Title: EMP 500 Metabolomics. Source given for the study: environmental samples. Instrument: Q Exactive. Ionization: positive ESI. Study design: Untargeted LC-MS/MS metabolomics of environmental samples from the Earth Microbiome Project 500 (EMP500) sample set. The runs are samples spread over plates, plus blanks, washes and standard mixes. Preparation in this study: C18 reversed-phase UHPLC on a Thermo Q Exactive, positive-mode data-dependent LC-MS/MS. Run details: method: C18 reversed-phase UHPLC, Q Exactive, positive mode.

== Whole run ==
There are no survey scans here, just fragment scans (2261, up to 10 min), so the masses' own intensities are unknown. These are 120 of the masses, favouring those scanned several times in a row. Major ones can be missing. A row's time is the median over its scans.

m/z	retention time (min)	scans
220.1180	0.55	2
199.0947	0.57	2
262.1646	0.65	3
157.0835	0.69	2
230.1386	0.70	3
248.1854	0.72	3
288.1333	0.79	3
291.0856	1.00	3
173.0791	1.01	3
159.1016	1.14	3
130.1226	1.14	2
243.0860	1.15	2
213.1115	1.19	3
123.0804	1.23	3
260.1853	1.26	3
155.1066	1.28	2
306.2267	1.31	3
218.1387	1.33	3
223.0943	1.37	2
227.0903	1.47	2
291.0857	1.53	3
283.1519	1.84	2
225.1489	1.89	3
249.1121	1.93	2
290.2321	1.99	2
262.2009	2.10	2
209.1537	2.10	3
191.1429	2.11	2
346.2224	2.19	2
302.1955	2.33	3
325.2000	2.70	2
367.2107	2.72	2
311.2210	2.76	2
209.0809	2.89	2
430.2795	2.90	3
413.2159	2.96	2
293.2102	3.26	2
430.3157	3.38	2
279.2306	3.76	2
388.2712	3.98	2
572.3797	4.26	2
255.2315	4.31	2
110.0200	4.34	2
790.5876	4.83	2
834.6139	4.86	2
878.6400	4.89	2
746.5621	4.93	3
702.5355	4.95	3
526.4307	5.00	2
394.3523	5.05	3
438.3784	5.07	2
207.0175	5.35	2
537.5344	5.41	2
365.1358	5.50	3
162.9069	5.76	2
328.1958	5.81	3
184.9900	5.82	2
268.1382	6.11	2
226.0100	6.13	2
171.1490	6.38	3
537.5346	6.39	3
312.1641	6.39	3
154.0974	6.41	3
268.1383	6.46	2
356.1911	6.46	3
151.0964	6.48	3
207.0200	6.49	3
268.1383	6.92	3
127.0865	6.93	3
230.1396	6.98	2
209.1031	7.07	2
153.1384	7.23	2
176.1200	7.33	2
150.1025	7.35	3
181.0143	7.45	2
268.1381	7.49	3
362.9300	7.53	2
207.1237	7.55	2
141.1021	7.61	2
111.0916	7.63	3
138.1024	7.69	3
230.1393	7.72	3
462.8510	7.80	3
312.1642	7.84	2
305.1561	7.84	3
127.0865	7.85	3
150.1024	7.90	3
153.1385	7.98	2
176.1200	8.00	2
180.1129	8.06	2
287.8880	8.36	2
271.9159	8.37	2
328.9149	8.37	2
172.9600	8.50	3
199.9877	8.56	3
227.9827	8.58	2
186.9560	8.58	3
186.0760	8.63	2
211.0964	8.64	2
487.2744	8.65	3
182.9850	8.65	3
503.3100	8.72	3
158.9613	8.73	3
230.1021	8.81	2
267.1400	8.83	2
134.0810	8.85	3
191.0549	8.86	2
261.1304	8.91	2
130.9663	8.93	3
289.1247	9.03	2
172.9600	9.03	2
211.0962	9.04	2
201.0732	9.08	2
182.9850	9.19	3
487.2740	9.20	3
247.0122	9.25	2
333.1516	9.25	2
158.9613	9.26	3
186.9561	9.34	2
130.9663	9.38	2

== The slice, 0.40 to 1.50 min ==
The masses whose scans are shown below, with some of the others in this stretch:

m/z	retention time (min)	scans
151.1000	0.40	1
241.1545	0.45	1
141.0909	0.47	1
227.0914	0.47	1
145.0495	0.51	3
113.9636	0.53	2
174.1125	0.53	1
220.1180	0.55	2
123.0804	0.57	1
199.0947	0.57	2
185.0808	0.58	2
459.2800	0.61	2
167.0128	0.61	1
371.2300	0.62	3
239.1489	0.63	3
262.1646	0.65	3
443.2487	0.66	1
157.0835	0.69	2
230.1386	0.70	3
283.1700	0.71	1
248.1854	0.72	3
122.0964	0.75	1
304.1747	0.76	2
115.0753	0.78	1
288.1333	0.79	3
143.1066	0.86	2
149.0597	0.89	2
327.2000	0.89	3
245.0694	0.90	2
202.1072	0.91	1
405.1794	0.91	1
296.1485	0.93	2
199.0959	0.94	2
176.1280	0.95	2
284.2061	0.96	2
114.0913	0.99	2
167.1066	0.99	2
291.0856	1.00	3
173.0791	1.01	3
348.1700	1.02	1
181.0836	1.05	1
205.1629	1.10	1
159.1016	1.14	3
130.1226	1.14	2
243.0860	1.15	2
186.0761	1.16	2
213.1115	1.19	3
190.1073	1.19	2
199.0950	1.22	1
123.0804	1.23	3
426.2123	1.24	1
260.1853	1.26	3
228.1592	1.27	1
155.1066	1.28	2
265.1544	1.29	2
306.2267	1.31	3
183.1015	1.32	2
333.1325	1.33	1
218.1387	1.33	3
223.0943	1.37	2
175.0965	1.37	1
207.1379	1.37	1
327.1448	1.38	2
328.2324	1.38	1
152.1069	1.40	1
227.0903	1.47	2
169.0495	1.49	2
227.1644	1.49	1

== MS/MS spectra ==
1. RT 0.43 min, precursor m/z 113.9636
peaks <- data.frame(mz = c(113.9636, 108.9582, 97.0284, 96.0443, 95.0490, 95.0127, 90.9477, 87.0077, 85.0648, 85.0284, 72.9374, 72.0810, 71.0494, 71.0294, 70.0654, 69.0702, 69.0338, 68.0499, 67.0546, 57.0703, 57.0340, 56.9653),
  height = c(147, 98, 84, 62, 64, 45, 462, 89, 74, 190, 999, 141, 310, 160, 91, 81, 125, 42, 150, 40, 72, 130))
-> Not annotated.

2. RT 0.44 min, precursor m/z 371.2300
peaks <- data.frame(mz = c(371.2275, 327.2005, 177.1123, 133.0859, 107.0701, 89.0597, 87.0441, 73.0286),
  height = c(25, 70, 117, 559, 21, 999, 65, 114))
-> [M+H]+ of C16H34O9; probably Octaethylene glycol, OCCOCCOCCOCCOCCOCCOCCOCCO or a near isomer. (p = 0.77).
Possible structures for C16H34O9 [M+H]+ (probability):
  Octaethylene glycol, OCCOCCOCCOCCOCCOCCOCCOCCO 0.46
  not listed 0.54
Peak assignments:
  73.0286 C3H5O2+
  87.0441 C4H7O2+
  89.0597 C4H9O2+
  133.0859 C6H13O3+
  177.1123 C8H17O4+
  327.2005 C14H31O8+
  371.2275 C16H35O9+ precursor

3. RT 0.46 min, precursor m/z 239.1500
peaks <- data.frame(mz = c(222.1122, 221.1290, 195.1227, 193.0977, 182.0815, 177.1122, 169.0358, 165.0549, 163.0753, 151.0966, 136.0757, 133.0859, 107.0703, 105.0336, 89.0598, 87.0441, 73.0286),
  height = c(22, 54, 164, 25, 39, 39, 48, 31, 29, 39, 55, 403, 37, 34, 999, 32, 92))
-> Likely pentaethylene glycol, OCCOCCOCCOCCOCCO (C10H22O6, [M+H]+). (p = 0.77).
Possible structures for C10H22O6 [M+H]+ (probability):
  pentaethylene glycol, OCCOCCOCCOCCOCCO 0.77
  not listed 0.23
Peak assignments:
  73.0286 C3H5O2+
  89.0598 C4H9O2+ (*CCOCCO)
  133.0859 C6H13O3+ (*CCOCCOCCO)
  195.1227 C8H19O5+

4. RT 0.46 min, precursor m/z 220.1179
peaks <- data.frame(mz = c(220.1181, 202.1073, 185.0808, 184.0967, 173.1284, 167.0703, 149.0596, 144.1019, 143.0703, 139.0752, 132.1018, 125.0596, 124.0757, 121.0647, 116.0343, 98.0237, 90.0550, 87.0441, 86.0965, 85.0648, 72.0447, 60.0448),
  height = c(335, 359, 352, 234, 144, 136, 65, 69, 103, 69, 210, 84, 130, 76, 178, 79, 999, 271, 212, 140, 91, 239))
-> The ion is C9H18NO5+. (p = 1.00).
Peak assignments:
  60.0448 C2H6NO+
  72.0447 C3H6NO+
  85.0648 C5H9O+
  86.0965 C5H12N+
  87.0441 C4H7O2+
  90.0550 C3H8NO2+
  98.0237 C4H4NO2+
  116.0343 C4H6NO3+
  121.0647 C8H9O+
  124.0757 C7H10NO+
  125.0596 C7H9O2+
  132.1018 C6H14NO2+
  139.0752 C8H11O2+
  143.0703 C7H11O3+
  144.1019 C7H14NO2+
  149.0596 C9H9O2+
  167.0703 C9H11O3+
  184.0967 C9H14NO3+
  185.0808 C9H13O4+
  202.1073 C9H16NO4+
  220.1181 C9H18NO5+ precursor

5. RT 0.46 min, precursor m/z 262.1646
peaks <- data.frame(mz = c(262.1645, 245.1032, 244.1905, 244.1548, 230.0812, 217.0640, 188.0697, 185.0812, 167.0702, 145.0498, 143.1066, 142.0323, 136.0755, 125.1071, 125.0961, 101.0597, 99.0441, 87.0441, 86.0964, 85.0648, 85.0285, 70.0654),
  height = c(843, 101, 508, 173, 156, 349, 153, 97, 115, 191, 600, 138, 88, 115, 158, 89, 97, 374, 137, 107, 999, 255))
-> Lipid: CAR 5:0;O (C12H23NO5, [M+H]+).
Peak assignments:
  70.0654 C4H8N+
  85.0285 C4H5O2+
  85.0648 C5H9O+
  86.0964 C5H12N+
  87.0441 C4H7O2+
  99.0441 C5H7O2+
  101.0597 C5H9O2+
  125.0961 C8H13O+
  136.0755 C8H10NO+
  143.1066 C8H15O2+
  145.0498 C6H9O4+
  167.0702 C9H11O3+
  185.0812 C9H13O4+
  244.1548 C12H22NO4+
  262.1645 C12H24NO5+ precursor

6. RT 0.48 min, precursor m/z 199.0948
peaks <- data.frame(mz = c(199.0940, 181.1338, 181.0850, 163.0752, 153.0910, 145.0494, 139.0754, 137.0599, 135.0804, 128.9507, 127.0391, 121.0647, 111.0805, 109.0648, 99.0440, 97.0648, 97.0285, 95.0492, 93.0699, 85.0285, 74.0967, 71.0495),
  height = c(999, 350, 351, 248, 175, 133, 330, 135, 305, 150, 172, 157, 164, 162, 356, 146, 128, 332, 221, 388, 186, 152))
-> Mass differences fit H2O to 181.0850. Low-mass fragments fit 127.0391 C6H7O3+, 111.0805 C7H11O+, 97.0648 C6H9O+, 97.0285 C5H5O2+, 95.0492 C6H7O+, 93.0699 C7H9+, 85.0285 C4H5O2+, 71.0495 C4H7O+.

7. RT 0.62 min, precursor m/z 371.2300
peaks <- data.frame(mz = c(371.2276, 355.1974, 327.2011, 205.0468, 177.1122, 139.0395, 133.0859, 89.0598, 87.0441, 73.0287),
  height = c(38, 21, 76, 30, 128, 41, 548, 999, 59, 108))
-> [M+H]+ of C16H34O9; probably Octaethylene glycol, OCCOCCOCCOCCOCCOCCOCCOCCO or a near isomer. (p = 0.77).
Possible structures for C16H34O9 [M+H]+ (probability):
  Octaethylene glycol, OCCOCCOCCOCCOCCOCCOCCOCCO 0.46
  not listed 0.54
Peak assignments:
  73.0287 C3H5O2+
  87.0441 C4H7O2+
  89.0598 C4H9O2+
  133.0859 C6H13O3+
  139.0395 C7H7O3+
  177.1122 C8H17O4+
  327.2011 C14H31O8+
  371.2276 C16H35O9+ precursor

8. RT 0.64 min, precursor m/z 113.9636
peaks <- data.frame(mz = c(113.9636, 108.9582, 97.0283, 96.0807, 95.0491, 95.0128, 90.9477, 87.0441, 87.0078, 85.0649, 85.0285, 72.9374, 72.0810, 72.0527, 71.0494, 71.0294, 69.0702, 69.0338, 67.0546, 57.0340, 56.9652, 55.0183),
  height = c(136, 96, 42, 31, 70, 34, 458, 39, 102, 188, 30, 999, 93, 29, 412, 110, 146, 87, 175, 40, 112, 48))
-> Likely iron adduct ion: FeC2H4NO+. This scan alone may not settle the call. (p = 0.61)

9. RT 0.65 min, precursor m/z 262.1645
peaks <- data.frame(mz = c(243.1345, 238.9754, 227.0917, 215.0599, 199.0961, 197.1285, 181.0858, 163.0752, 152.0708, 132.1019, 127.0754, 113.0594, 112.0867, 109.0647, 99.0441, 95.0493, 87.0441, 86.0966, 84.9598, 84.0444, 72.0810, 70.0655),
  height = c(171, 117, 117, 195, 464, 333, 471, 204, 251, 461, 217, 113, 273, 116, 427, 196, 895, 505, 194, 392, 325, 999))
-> The ion is C12H24NO5+. This scan alone may not settle the call. (p = 0.94).
Peak assignments:
  87.0441 C4H7O2+
  95.0493 C6H7O+
  99.0441 C5H7O2+
  109.0647 C7H9O+
  113.0594 C6H9O2+
  127.0754 C7H11O2+
  163.0752 C10H11O2+
  181.0858 C10H13O3+
  199.0961 C10H15O4+

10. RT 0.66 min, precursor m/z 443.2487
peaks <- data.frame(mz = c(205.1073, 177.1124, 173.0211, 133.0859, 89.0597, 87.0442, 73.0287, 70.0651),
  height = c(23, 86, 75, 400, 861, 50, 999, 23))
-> Likely formula C19H38O11 ([M+H]+, ion C19H39O11+). (p = 0.76).
Possible structures for C19H38O11 [M+H]+ (probability):
  O=COCCOCCOCCOCCOCCOCCOCCOCCOCCO (in silico) 0.17
  O=C(O)CCOCCOCCOCCOCCOCCOCCOCCOCCO 0.05
  not listed 0.78
Peak assignments:
  73.0287 C3H5O2+
  87.0442 C4H7O2+
  89.0597 C4H9O2+
  133.0859 C6H13O3+
  177.1124 C8H17O4+

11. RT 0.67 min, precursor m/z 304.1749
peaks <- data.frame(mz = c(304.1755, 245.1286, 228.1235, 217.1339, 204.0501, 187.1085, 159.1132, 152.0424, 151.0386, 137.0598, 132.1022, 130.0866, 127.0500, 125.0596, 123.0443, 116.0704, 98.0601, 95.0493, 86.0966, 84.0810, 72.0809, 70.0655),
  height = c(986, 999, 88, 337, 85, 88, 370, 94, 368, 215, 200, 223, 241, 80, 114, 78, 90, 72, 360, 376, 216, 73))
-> Best ion formula, uncertain: C15H22N5O2+. This scan alone may not settle the call. (p = 0.62).
Peak assignments:
  70.0655 C4H8N+
  72.0809 C4H10N+
  84.0810 C5H10N+
  86.0966 C5H12N+
  95.0493 C6H7O+
  98.0601 C5H8NO+
  116.0704 C5H10NO2+
  123.0443 C7H7O2+
  125.0596 C7H9O2+
  127.0500 C5H7N2O2+
  130.0866 C6H12NO2+
  132.1022 C6H14NO2+
  137.0598 C8H9O2+
  151.0386 C6H5N3O2+•
  159.1132 C7H15N2O2+
  217.1339 C13H17N2O+
  228.1235 C12H14N5+
  245.1286 C14H17N2O2+
  304.1755 C15H22N5O2+ precursor

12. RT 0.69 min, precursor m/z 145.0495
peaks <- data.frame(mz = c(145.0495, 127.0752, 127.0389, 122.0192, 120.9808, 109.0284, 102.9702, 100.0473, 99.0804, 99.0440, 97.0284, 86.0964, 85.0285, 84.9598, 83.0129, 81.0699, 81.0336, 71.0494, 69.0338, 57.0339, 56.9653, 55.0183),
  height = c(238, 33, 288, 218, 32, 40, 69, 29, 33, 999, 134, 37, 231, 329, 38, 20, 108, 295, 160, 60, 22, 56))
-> Best ion formula, uncertain: C6H9O4+. (p = 0.88).
Peak assignments:
  55.0183 C3H3O+
  57.0339 C3H5O+
  69.0338 C4H5O+
  71.0494 C4H7O+
  81.0336 C5H5O+
  85.0285 C4H5O2+
  97.0284 C5H5O2+
  99.0440 C5H7O2+
  127.0389 C6H7O3+
  145.0495 C6H9O4+ precursor

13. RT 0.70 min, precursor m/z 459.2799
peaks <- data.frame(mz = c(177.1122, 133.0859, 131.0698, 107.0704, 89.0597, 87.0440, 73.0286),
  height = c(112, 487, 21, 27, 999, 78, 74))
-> [M+H]+ of C20H42O11; best candidate, uncertain: decaethylene glycol, OCCOCCOCCOCCOCCOCCOCCOCCOCCOCCO. (p = 0.67). Likely class: Organooxygen compounds.
Possible structures for C20H42O11 [M+H]+ (probability):
  decaethylene glycol, OCCOCCOCCOCCOCCOCCOCCOCCOCCOCCO 0.67
  not listed 0.33
Peak assignments:
  73.0286 C3H5O2+
  87.0440 C4H7O2+
  89.0597 C4H9O2+
  133.0859 C6H13O3+
  177.1122 C8H17O4+

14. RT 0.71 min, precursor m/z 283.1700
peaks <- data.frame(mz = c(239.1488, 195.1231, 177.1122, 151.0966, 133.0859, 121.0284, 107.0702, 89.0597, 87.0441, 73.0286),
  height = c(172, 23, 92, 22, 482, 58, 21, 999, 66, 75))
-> Low-mass fragments fit 89.0597 C4H9O2+, 87.0441 C4H7O2+, 73.0286 C3H5O2+.

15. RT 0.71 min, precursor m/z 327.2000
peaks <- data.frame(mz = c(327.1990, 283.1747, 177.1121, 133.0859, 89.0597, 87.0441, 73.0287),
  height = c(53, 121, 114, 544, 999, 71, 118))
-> Likely heptaethylene glycol, OCCOCCOCCOCCOCCOCCOCCO (C14H30O8, [M+H]+). (p = 0.74).
Possible structures for C14H30O8 [M+H]+ (probability):
  heptaethylene glycol, OCCOCCOCCOCCOCCOCCOCCO 0.74
  not listed 0.26
Peak assignments:
  73.0287 C3H5O2+
  87.0441 C4H7O2+
  89.0597 C4H9O2+ (*CCOCCO)
  133.0859 C6H13O3+ (*CCOCCOCCO)
  177.1121 C8H17O4+ (*CCOCCOCCOCCO)
  283.1747 C12H27O7+
  327.1990 C14H31O8+ precursor

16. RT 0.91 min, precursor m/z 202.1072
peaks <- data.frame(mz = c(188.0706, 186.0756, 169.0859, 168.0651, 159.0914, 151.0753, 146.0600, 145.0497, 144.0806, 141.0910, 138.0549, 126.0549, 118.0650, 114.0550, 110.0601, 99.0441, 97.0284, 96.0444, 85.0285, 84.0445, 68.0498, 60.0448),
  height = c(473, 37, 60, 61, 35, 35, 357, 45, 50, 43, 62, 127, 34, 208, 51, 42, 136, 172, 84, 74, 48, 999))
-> The ion is C9H16NO4+. (p = 0.98).
Peak assignments:
  60.0448 C2H6NO+
  68.0498 C4H6N+
  84.0445 C4H6NO+
  85.0285 C4H5O2+
  96.0444 C5H6NO+
  97.0284 C5H5O2+
  99.0441 C5H7O2+
  110.0601 C6H8NO+
  114.0550 C5H8NO2+
  126.0549 C6H8NO2+
  138.0549 C7H8NO2+
  141.0910 C8H13O2+
  145.0497 C6H9O4+
  168.0651 C8H10NO3+

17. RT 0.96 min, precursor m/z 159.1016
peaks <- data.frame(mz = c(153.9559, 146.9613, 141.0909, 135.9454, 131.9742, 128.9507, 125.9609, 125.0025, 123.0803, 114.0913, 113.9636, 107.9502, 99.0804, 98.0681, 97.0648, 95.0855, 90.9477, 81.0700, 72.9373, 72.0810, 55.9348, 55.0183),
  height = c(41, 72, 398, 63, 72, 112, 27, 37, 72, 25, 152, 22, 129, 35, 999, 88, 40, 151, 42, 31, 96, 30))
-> Likely formula C8H14O3 ([M+H]+, ion C8H15O3+). (p = 0.97).
Peak assignments:
  81.0700 C6H9+
  95.0855 C7H11+
  97.0648 C6H9O+
  99.0804 C6H11O+
  123.0803 C8H11O+
  141.0909 C8H13O2+

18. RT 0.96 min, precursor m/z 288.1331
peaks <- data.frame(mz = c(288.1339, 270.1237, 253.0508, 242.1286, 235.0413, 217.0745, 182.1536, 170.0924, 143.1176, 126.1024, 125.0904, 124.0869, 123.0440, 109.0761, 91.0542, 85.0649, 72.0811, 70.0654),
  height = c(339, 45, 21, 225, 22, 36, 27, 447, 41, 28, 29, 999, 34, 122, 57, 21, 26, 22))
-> The ion is C15H18N3O3+. (p = 0.99).
Peak assignments:
  91.0542 C7H7+
  109.0761 C6H9N2+
  124.0869 C6H10N3+
  170.0924 C7H12N3O2+
  242.1286 C14H16N3O+
  270.1237 C15H16N3O2+
  288.1339 C15H18N3O3+ precursor

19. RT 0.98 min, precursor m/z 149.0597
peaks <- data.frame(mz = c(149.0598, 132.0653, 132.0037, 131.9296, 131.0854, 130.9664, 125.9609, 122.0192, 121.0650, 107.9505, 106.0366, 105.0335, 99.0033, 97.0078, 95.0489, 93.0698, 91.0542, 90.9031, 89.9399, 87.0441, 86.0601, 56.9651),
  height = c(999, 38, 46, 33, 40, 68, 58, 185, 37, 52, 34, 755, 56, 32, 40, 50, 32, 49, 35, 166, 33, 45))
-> The ion is C9H9O2+. May be an in-source fragment. (p = 0.99).
Peak assignments:
  91.0542 C7H7+
  93.0698 C7H9+
  95.0489 C6H7O+
  105.0335 C7H5O+
  121.0650 C8H9O+
  149.0598 C9H9O2+ precursor

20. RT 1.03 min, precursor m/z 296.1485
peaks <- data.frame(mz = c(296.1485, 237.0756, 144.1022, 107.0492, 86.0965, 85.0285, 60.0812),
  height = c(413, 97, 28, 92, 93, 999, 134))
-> The ion is C15H22NO5+. (p = 1.00).
Possible structures for C15H21NO5 [M+H]+ (probability):
  4-hydroxyphenylacetoylcarnitine, C[N+](C)(C)CC(CC(=O)[O-])OC(=O)Cc1ccc(O)cc1 0.28
  C[N+](C)(C)CC(CC(=O)[O-])OC(=O)Cc1cccc(O)c1 (in silico) 0.03
  not listed 0.69
Peak assignments:
  60.0812 C3H10N+
  85.0285 C4H5O2+
  86.0965 C5H12N+
  107.0492 C7H7O+
  237.0756 C12H13O5+
  296.1485 C15H22NO5+ precursor

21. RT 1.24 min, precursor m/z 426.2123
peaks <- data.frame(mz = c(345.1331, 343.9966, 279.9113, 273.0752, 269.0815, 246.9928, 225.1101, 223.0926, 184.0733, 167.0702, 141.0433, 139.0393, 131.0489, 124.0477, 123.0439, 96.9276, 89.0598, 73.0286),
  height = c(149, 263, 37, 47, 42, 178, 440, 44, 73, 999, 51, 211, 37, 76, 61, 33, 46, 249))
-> Likely formula C21H28O8 ([M+NH4]+, ion C21H32NO8+). (p = 0.91).
Peak assignments:
  73.0286 C3H5O2+
  89.0598 C4H9O2+
  123.0439 C7H7O2+
  139.0393 C7H7O3+
  167.0702 C9H11O3+
  345.1331 C19H21O6+

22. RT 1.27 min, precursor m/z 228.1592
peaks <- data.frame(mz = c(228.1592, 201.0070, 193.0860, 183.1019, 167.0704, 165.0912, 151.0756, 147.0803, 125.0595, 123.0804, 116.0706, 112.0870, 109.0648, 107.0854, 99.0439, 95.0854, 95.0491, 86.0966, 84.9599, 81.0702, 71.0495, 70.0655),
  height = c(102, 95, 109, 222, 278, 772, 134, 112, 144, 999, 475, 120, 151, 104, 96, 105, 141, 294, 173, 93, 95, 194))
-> The ion is C12H22NO3+. (p = 1.00).
Peak assignments:
  71.0495 C4H7O+
  81.0702 C6H9+
  95.0491 C6H7O+
  95.0854 C7H11+
  99.0439 C5H7O2+
  107.0854 C8H11+
  109.0648 C7H9O+
  123.0804 C8H11O+
  125.0595 C7H9O2+
  147.0803 C10H11O+
  151.0756 C9H11O2+
  165.0912 C10H13O2+
  183.1019 C10H15O3+
  228.1592 C12H22NO3+ precursor

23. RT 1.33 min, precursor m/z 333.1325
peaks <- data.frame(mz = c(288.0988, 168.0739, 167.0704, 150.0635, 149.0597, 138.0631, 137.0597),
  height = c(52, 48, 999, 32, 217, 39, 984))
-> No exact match. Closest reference: Epiafzelechin Trimethyl Ether, COc1ccc(C2Oc3cc(OC)cc(OC)c3CC2O)cc1 ([M+H]+ 317.1384), shifted by +15.9949 (+O). So [M+H]+ of C18H20O6. The formula is firmer than the structure.
Peak assignments:
  137.0597 C8H9O2+
  167.0704 C9H11O3+

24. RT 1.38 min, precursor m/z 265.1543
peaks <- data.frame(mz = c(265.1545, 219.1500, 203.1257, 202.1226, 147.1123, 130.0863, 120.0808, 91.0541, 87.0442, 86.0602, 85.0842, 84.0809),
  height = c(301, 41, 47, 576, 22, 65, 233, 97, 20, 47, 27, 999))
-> The ion is C14H21N2O3+. (p = 1.00).
Peak assignments:
  84.0809 C5H10N+
  86.0602 C4H8NO+
  91.0541 C7H7+
  120.0808 C8H10N+
  130.0863 C6H12NO2+
  202.1226 C13H16NO+
  219.1500 C13H19N2O+
  265.1545 C14H21N2O3+ precursor

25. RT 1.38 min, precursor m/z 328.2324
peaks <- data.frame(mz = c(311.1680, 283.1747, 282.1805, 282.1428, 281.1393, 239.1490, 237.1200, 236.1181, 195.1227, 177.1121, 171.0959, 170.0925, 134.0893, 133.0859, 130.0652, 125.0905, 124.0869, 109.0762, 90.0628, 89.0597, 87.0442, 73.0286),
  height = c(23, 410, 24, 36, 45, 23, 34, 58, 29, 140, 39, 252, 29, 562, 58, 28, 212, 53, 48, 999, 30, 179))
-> Likely formula C14H30O7 ([M+NH4]+, ion C14H34NO7+). (p = 0.90).
Possible structures for C14H30O7 [M+NH4]+ (probability):
  CCOCCOCCOCCOCCOCCOCCO 0.28
  CCC(O)COCCOCCOCCOCCOCCO 0.03
  not listed 0.69
Peak assignments:
  73.0286 C3H5O2+
  89.0597 C4H9O2+
  133.0859 C6H13O3+
  177.1121 C8H17O4+
  283.1747 C12H27O7+

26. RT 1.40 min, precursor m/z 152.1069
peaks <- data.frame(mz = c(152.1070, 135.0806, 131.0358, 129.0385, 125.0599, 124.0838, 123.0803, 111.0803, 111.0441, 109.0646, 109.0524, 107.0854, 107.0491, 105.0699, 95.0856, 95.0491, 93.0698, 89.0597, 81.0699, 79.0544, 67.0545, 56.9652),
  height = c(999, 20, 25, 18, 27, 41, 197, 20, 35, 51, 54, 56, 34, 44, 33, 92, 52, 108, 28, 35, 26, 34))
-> Likely formula C9H13NO ([M+H]+, ion C9H14NO+). (p = 0.93).
Peak assignments:
  67.0545 C5H7+
  79.0544 C6H7+
  81.0699 C6H9+
  93.0698 C7H9+
  95.0491 C6H7O+
  95.0856 C7H11+
  105.0699 C8H9+
  107.0491 C7H7O+
  107.0854 C8H11+
  109.0524 C6H7NO+•
  109.0646 C7H9O+
  111.0803 C7H11O+
  123.0803 C8H11O+
  135.0806 C9H11O+
  152.1070 C9H14NO+ precursor

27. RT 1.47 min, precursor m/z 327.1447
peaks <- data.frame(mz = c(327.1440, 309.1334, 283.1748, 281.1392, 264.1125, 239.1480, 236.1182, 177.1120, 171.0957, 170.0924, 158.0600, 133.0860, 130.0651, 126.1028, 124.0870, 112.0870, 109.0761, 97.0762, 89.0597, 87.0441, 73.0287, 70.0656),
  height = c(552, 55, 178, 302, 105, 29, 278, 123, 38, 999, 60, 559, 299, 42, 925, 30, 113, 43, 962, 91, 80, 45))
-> Likely formula C17H18N4O3 ([M+H]+, ion C17H19N4O3+). (p = 0.91).
Possible structures for C17H18N4O3 [M+H]+ (probability):
  Cn1cnc(CC(NC(=O)Cc2c[nH]c3ccccc23)C(=O)O)c1 (in silico) 0.21
  not listed 0.79
Peak assignments:
  70.0656 C4H8N+
  73.0287 C3H5O2+
  87.0441 C4H7O2+
  97.0762 C5H9N2+
  109.0761 C6H9N2+
  124.0870 C6H10N3+
  126.1028 C6H12N3+
  130.0651 C9H8N+
  158.0600 C10H8NO+
  170.0924 C7H12N3O2+
  236.1182 C15H14N3+
  264.1125 C16H14N3O+
  281.1392 C16H17N4O+
  309.1334 C17H17N4O2+
  327.1440 C17H19N4O3+ precursor

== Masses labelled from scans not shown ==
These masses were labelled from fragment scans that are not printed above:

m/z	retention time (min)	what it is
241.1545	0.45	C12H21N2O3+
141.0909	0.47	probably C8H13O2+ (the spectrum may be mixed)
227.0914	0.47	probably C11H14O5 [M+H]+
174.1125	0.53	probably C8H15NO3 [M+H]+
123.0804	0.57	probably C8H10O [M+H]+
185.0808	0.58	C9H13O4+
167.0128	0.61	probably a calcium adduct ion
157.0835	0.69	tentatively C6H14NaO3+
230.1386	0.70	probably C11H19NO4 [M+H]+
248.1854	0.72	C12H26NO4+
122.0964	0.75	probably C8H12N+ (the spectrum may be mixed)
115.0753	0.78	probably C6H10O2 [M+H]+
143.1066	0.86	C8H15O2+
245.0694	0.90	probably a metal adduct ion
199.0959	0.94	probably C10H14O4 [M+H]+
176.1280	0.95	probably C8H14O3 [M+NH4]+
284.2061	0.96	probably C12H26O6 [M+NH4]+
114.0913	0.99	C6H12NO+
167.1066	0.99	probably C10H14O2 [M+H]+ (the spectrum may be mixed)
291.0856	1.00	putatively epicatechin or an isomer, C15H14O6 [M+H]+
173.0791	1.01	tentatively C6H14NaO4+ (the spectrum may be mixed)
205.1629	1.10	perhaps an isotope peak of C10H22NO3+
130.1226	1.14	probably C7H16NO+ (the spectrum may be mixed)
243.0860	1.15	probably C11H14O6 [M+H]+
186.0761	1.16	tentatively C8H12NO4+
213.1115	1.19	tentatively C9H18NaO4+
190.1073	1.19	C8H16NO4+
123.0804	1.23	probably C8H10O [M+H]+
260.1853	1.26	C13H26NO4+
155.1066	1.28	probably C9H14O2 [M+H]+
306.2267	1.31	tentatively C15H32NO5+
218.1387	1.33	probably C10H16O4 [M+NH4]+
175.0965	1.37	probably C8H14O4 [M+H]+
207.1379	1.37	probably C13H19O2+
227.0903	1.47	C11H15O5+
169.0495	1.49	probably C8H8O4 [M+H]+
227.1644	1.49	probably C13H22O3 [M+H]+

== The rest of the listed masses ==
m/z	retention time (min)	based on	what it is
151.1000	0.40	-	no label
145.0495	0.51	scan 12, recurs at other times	tentatively C6H9O4+ (perhaps background, or a peak's tail)
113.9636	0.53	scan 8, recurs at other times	probably an iron adduct ion (perhaps background, or a peak's tail)
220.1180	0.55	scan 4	C9H18NO5+
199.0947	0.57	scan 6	no label
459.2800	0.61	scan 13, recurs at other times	tentatively decaethylene glycol, C20H42O11 [M+H]+, usually a lab contaminant (perhaps background, or a peak's tail)
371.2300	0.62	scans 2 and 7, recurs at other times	likely Octaethylene glycol or an isomer, C16H34O9 [M+H]+, usually a lab contaminant (perhaps background, or a peak's tail)
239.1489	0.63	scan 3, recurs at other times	likely pentaethylene glycol, C10H22O6 [M+H]+, usually a lab contaminant (perhaps background, or a peak's tail)
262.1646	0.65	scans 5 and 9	CAR 5:0;O, C12H23NO5 [M+H]+
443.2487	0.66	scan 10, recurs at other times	probably C19H38O11 [M+H]+ (perhaps background, or a peak's tail)
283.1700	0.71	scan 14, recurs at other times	no label (perhaps background, or a peak's tail)
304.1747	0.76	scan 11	tentatively C15H22N5O2+
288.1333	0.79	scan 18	C15H18N3O3+
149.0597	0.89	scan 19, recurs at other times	C9H9O2+ (perhaps background, or a peak's tail)
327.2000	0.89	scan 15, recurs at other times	likely heptaethylene glycol, C14H30O8 [M+H]+, usually a lab contaminant (perhaps background, or a peak's tail)
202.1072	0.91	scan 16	C9H16NO4+
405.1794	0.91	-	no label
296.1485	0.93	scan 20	C15H22NO5+
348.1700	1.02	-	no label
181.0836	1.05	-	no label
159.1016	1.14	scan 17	probably C8H14O3 [M+H]+
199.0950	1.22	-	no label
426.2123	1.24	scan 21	probably C21H28O8 [M+NH4]+
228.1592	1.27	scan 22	C12H22NO3+
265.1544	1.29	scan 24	C14H21N2O3+
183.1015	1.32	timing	probably [M+H-H2O]+ of the molecule that gives 218.1387 (C10H16O4)
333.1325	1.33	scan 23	probably C18H20O6 [M+H]+
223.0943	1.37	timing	probably [M+Na]+ of the molecule that gives 218.1387 (C10H16O4)
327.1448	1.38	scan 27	probably C17H18N4O3 [M+H]+
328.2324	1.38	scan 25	probably C14H30O7 [M+NH4]+
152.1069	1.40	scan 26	probably C9H13NO [M+H]+

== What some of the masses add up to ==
- At 1.33 min, 3 masses probably come from one molecule, C10H16O4: 218.1387 [M+NH4]+, 223.0943 [M+Na]+ and 183.1015 [M+H-H2O]+.